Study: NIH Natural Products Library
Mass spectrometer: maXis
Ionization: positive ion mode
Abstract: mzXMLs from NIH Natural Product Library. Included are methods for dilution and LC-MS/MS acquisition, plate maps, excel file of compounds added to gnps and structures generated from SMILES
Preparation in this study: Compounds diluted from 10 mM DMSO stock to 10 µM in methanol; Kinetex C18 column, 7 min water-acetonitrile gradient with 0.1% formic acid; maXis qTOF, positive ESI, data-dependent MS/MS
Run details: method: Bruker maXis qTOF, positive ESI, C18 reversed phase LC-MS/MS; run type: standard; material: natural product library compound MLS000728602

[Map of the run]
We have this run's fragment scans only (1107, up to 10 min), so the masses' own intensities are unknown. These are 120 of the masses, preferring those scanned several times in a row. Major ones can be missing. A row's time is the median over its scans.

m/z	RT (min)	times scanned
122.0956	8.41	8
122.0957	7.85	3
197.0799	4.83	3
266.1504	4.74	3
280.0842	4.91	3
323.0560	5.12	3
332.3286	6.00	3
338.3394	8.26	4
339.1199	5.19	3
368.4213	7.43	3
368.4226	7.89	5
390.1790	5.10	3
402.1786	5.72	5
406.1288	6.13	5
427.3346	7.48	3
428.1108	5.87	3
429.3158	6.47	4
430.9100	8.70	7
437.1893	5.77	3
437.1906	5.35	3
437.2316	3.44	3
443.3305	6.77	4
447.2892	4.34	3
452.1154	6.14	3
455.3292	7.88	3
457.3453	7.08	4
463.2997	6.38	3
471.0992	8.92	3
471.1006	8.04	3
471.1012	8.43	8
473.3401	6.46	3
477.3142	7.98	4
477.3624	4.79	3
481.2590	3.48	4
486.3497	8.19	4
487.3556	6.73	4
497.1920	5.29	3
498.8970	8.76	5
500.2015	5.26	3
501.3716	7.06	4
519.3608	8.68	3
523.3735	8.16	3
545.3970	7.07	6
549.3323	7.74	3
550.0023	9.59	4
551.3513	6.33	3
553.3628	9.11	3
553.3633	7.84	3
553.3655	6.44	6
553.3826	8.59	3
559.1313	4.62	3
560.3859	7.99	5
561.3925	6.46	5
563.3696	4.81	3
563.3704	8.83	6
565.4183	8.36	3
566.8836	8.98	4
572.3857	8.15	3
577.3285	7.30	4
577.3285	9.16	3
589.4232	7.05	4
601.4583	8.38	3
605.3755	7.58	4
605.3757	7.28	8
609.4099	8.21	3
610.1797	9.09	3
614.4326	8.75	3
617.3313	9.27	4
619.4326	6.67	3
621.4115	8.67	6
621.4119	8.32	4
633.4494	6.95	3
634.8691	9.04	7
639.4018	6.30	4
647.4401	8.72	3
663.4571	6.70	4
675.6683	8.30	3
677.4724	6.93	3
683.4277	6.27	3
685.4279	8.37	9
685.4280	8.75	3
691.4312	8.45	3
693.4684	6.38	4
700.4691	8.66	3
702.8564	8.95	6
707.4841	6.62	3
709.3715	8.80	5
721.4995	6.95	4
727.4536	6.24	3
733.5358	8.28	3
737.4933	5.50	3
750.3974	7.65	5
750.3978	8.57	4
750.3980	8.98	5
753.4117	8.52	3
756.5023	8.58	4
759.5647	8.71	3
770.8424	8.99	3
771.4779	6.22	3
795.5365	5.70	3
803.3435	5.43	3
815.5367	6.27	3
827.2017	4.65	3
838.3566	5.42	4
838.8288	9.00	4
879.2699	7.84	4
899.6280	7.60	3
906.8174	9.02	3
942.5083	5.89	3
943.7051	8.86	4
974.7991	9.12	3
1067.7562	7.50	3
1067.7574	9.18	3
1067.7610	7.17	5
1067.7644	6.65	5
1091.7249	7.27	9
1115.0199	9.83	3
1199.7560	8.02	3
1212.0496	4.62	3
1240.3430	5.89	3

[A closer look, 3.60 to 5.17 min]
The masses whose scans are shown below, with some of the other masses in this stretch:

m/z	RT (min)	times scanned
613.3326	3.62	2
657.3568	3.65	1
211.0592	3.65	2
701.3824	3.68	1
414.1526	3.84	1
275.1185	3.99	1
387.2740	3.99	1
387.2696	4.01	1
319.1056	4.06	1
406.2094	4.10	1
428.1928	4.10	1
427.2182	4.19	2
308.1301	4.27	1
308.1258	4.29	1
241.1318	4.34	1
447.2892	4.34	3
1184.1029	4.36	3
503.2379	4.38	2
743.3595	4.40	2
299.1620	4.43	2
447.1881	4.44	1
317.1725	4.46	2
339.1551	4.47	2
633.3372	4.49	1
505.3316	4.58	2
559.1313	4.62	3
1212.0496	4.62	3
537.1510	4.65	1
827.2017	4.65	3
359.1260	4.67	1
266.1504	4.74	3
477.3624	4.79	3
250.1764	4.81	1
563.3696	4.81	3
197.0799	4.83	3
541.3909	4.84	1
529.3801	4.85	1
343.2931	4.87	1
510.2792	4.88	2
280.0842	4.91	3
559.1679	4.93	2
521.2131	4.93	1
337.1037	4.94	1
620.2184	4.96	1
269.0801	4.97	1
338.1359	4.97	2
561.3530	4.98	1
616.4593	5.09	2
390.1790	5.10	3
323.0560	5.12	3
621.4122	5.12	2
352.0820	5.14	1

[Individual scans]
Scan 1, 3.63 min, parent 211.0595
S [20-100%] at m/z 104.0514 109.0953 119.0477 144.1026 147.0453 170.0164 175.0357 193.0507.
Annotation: Precursor loses H2O to 193.0507, CH2O2 + H2O to 147.0453. C10H11O5+; most likely C10H10O5 as [M+H]+. No structure assigned.

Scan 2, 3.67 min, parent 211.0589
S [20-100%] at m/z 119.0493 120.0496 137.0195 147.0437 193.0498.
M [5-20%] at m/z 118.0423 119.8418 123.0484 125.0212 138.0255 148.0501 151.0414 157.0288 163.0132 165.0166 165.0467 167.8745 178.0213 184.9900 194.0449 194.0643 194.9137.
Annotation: Precursor loses H2O to 193.0498, C2H6O to 165.0166, 3 H2O to 157.0288, CH2O2 + H2O to 147.0437. C10H11O5+; most likely C10H10O5 as [M+H]+. No structure assigned. Much of the strong signal is not assigned to this ion.

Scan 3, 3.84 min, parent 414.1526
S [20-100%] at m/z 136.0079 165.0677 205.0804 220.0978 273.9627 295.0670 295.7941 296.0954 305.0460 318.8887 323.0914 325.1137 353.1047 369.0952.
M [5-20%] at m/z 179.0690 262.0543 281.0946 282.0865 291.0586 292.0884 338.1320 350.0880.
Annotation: Precursor loses C2H7N to 369.0952, C3H9NO2 to 323.0914. [M+H]+ of C22H23NO7: Noscapine, COc1ccc2c(c1OC)C(=O)OC2C1c2c(cc3c(c2OC)OCO3)CCN1C, or an isomer much like it. This scan alone may not settle the call.
Ranked candidates for C22H23NO7 [M+H]+: Noscapine, COc1ccc2c(c1OC)C(=O)OC2C1c2c(cc3c(c2OC)OCO3)CCN1C (12%); not listed (88%)

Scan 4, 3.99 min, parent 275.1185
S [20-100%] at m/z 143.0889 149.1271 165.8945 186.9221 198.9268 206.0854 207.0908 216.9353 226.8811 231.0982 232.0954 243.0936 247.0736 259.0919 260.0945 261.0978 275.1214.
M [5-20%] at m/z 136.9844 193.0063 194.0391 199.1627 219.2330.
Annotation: Precursor loses CH4O to 243.0936. Fragments with one fitting formula: 149.1271 C6H17N2O2+.

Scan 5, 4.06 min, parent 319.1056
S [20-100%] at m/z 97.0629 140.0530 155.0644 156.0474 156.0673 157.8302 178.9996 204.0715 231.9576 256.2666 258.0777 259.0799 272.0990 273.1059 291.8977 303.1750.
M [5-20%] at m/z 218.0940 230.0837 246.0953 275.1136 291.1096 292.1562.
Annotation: Precursor loses CO to 291.1096. Best ion formula, uncertain: C19H15N2O3+. This scan alone may not settle the call. Much of the strong signal is not assigned to this ion.

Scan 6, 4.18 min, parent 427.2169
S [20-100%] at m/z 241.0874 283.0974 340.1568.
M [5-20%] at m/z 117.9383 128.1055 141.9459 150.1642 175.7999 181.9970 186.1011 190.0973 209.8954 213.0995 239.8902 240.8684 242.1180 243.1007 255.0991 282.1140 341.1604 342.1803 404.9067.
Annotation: Tentatively Cc1coc2c(C)c3oc(=O)c(CCC(=O)NCCCN4CCOCC4)c(C)c3cc12 or a related isomer (C24H30N2O5, [M+H]+). Class: Coumarins and derivatives. This scan alone may not settle the call.
Ranked candidates for C24H30N2O5 [M+H]+: Cc1coc2c(C)c3oc(=O)c(CCC(=O)NCCCN4CCOCC4)c(C)c3cc12 (18%); Cc1oc2cc3oc(=O)c(CCC(=O)NCCCN4CCOCC4)c(C)c3cc2c1C (12%); not listed (70%)

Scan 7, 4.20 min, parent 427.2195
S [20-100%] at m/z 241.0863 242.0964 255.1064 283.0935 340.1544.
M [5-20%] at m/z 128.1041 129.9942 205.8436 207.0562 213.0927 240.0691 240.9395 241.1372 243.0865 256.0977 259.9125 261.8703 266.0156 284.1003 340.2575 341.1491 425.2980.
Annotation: Tentatively Cc1oc2cc3oc(=O)c(CCC(=O)NCCCN4CCOCC4)c(C)c3cc2c1C or a related isomer (C24H30N2O5, [M+H]+). Class: Coumarins and derivatives.
Ranked candidates for C24H30N2O5 [M+H]+: Cc1oc2cc3oc(=O)c(CCC(=O)NCCCN4CCOCC4)c(C)c3cc2c1C (20%); Cc1coc2c(C)c3oc(=O)c(CCC(=O)NCCCN4CCOCC4)c(C)c3cc12 (16%); not listed (64%)

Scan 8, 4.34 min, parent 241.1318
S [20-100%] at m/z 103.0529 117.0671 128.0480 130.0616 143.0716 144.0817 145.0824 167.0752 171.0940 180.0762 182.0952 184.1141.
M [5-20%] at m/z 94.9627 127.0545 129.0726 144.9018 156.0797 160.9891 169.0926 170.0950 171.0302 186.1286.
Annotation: C15H17N2O+; most likely C15H16N2O as [M+H]+. No structure assigned.

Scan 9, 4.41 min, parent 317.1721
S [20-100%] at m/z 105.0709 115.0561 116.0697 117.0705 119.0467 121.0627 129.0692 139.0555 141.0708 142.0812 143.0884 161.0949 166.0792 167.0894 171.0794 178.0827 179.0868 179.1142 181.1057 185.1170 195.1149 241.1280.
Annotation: Best ion formula, uncertain: C19H25O4+. Much of the strong signal is not assigned to this ion.

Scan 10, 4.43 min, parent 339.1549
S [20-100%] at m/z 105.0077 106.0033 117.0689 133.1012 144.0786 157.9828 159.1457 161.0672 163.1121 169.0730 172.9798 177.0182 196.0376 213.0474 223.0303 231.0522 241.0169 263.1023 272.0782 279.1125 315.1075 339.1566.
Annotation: Best ion formula, uncertain: C19H24NaO4+. Another ion of the same compound would help confirm this. Much of the strong signal is not assigned to this ion.

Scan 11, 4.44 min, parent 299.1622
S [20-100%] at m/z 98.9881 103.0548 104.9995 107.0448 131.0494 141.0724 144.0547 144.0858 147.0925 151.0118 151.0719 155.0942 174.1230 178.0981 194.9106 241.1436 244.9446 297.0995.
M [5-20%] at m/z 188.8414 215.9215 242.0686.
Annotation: Best ion formula, uncertain: C19H23O3+. Another ion of the same compound would help confirm this. Much of the strong signal is not assigned to this ion.

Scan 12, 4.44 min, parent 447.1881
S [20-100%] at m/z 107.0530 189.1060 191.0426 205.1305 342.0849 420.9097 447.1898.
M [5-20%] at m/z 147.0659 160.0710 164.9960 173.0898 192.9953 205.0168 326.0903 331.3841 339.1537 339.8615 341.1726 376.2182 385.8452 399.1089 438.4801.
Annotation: Best ion formula, uncertain: C26H27N2O5+. This scan alone may not settle the call. Much of the strong signal is not assigned to this ion.

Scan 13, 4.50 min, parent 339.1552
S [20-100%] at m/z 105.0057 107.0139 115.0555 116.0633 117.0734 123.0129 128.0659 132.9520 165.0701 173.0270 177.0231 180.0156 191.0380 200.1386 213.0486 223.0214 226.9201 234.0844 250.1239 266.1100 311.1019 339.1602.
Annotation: Best ion formula, uncertain: C19H24NaO4+. Another ion of the same compound would help confirm this. Much of the strong signal is not assigned to this ion.

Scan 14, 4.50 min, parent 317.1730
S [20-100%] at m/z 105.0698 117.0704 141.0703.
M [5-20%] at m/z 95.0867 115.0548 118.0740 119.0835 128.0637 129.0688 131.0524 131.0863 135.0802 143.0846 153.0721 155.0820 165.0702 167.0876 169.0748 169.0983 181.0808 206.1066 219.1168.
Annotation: C19H25O4+; most likely C19H24O4 as [M+H]+. No structure assigned. Class: Fatty Acyls.
Ranked candidates for C19H24O4 [M+H]+: Strictifolione, O=C1C=CCC(C=CCC(O)CC(O)CCc2ccccc2)O1 (28%); not listed (72%)

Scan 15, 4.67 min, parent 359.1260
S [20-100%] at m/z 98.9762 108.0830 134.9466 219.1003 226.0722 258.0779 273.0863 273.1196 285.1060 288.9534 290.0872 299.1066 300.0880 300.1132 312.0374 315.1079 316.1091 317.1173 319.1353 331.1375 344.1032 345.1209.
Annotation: Precursor loses C2H2O to 317.1173, C2H4O2 to 299.1066. Fragments with one fitting formula: 108.0830 C7H10N+.

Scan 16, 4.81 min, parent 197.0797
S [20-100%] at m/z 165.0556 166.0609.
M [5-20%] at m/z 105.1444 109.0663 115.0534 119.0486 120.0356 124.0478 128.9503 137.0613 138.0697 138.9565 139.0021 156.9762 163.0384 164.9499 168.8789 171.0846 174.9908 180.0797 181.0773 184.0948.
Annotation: C10H13O4+; most likely C10H12O4 as [M+H]+. No structure assigned.
Ranked candidates for C10H12O4 [M+H]+: Methyl beta-orcinolcarboxylate, COC(=O)c1c(C)cc(O)c(C)c1O (9%); Methyl 3,4-dimethoxybenzoate, COC(=O)c1ccc(OC)c(OC)c1 (4%); Sparassol, COC(=O)c1c(C)cc(OC)cc1O (4%); not listed (83%)

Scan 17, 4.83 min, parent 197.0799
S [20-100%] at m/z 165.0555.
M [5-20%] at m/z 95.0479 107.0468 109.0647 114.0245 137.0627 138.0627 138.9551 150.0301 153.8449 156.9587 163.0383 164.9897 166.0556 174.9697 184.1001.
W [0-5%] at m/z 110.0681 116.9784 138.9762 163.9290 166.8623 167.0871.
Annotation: Precursor loses CH4O to 165.0555. C10H13O4+; most likely C10H12O4 as [M+H]+. No structure assigned. Class: Benzene and substituted derivatives.

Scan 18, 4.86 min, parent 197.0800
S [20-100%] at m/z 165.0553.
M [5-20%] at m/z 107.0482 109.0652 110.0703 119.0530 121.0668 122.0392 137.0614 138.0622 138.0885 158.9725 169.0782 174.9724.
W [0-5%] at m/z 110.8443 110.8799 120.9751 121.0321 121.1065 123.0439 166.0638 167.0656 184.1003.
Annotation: C10H13O4+; most likely C10H12O4 as [M+H]+. No structure assigned.
Ranked candidates for C10H12O4 [M+H]+: Sparassol, COC(=O)c1c(C)cc(OC)cc1O (17%); not listed (83%)

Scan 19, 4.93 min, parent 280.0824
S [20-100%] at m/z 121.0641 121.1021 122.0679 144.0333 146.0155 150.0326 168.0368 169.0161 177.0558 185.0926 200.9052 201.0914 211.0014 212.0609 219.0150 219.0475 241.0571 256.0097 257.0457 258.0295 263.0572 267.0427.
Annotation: Precursor loses NH3 to 263.0572. Fragments with one fitting formula: 121.1021 C9H13+.

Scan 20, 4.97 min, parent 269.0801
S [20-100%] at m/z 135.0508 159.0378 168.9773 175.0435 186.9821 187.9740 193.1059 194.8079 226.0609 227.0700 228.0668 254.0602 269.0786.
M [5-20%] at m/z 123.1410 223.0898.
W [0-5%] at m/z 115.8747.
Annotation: Precursor loses C2H2O to 227.0700. C16H13O4+; most likely C16H12O4 as [M+H]+. No structure assigned. Much of the strong signal is not assigned to this ion.

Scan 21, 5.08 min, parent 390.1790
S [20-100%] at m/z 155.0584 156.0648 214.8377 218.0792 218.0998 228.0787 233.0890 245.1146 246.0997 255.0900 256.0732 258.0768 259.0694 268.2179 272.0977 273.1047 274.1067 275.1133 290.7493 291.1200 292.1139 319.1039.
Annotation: C23H24N3O3+; most likely C23H23N3O3 as [M+H]+. No structure assigned. Much of the strong signal is not assigned to this ion.

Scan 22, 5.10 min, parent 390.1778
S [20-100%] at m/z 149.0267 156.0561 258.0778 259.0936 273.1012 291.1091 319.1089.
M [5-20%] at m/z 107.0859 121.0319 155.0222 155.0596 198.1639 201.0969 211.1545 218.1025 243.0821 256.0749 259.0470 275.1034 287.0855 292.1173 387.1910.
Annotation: Best ion formula, uncertain: C23H24N3O3+.
Ranked candidates for C23H23N3O3 [M+H]+: COCCCNC(=O)c1cc2c([nH]c3ccccc32)c(-c2ccc(OC)cc2)n1 (38%); COCCCNC(=O)C1Cc2c([nH]c3ccccc23)C2c3ccccc3C(=O)N12 (3%); not listed (59%)

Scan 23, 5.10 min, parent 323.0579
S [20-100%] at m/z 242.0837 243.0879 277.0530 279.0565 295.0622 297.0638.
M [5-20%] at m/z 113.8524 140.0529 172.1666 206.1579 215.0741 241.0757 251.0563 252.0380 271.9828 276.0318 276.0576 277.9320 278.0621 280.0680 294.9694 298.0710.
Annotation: Precursor loses CO to 295.0622, CH2O2 to 277.0530. C18H12ClN2O2+; most likely C18H11ClN2O2 as [M+H]+. No structure assigned.
Ranked candidates for C18H11ClN2O2 [M+H]+: 1-(3-chlorophenyl)-9H-pyrido[3,4-b]indole-3-carboxylic acid, O=C(O)c1cc2c([nH]c3ccccc32)c(-c2cccc(Cl)c2)n1 (14%); not listed (86%)

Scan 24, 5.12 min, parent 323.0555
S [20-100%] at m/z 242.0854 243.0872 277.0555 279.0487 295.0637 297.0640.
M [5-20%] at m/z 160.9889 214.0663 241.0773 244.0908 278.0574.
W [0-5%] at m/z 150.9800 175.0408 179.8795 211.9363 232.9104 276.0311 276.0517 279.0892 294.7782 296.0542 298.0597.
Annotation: Precursor loses CO to 295.0637. C18H12ClN2O2+; most likely C18H11ClN2O2 as [M+H]+. No structure assigned. This scan alone may not settle the call.
Ranked candidates for C18H11ClN2O2 [M+H]+: 1-(3-chlorophenyl)-9H-pyrido[3,4-b]indole-3-carboxylic acid, O=C(O)c1cc2c([nH]c3ccccc32)c(-c2cccc(Cl)c2)n1 (10%); not listed (90%)

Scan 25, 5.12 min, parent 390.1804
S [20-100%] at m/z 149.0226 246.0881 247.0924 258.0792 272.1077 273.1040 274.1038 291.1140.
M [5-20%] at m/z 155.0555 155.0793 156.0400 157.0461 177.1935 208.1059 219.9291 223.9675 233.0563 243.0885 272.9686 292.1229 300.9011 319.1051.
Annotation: C23H24N3O3+; most likely C23H23N3O3 as [M+H]+. No structure assigned.
Ranked candidates for C23H23N3O3 [M+H]+: COCCCNC(=O)c1cc2c([nH]c3ccccc32)c(-c2ccc(OC)cc2)n1 (38%); COCCCNC(=O)C1Cc2c([nH]c3ccccc23)C2c3ccccc3C(=O)N12 (5%); not listed (57%)

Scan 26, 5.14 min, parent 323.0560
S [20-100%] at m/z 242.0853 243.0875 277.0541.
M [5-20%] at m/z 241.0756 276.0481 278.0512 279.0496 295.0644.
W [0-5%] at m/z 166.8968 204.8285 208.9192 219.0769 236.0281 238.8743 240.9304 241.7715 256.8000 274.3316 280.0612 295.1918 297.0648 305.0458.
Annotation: Precursor loses CH2O2 to 277.0541. Best ion formula, uncertain: C18H12ClN2O2+.

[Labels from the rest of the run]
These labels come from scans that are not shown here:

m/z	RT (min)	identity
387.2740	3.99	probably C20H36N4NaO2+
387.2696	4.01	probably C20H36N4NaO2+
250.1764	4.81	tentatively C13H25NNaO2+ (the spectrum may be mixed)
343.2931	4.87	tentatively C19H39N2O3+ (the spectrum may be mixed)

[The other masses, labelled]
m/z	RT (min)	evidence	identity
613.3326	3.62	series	probably a PEG-type polymer or detergent, in a series with steps of C2H4O
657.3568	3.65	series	probably a PEG-type polymer or detergent, in a series with steps of C2H4O
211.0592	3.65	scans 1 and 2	probably C10H10O5 [M+H]+
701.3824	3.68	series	probably a PEG-type polymer or detergent, in a series with steps of C2H4O
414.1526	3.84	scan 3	likely Noscapine or an isomer, C22H23NO7 [M+H]+
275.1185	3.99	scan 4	unknown
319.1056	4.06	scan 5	tentatively C19H15N2O3+ (the spectrum may be mixed)
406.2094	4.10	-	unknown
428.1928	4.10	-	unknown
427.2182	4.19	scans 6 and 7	tentatively Cc1coc2c(C)c3oc(=O)c(CCC(=O)NCCCN4CCOCC4)c(C)c3cc12 or an isomer, C24H30N2O5 [M+H]+
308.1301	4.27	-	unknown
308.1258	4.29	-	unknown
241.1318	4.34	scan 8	probably C15H16N2O [M+H]+
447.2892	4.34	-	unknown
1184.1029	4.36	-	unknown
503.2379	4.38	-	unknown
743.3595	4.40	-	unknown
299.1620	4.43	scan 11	tentatively C19H23O3+ (the spectrum may be mixed)
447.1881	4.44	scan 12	tentatively C26H27N2O5+ (the spectrum may be mixed)
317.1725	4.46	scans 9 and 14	probably C19H24O4 [M+H]+
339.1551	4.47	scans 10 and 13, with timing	probably [M+Na]+ of the molecule that gives 317.1725 (C19H24O4)
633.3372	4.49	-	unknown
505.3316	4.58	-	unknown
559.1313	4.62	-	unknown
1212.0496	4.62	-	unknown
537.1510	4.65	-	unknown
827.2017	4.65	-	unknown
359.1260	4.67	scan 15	unknown
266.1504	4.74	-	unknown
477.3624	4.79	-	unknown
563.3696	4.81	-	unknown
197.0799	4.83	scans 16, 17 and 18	probably C10H12O4 [M+H]+
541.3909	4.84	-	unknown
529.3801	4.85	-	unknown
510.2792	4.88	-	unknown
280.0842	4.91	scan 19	unknown
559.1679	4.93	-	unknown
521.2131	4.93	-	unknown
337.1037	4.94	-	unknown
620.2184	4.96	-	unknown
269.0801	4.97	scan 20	probably C16H12O4 [M+H]+ (the spectrum may be mixed)
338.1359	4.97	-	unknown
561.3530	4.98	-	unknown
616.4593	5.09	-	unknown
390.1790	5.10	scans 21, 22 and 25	probably C23H23N3O3 [M+H]+ (the spectrum may be mixed)
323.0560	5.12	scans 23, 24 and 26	probably C18H11ClN2O2 [M+H]+
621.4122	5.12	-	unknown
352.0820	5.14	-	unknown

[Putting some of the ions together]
- At 4.46 min, 2 masses probably come from one molecule, C19H24O4: 317.1725 [M+H]+ and 339.1551 [M+Na]+.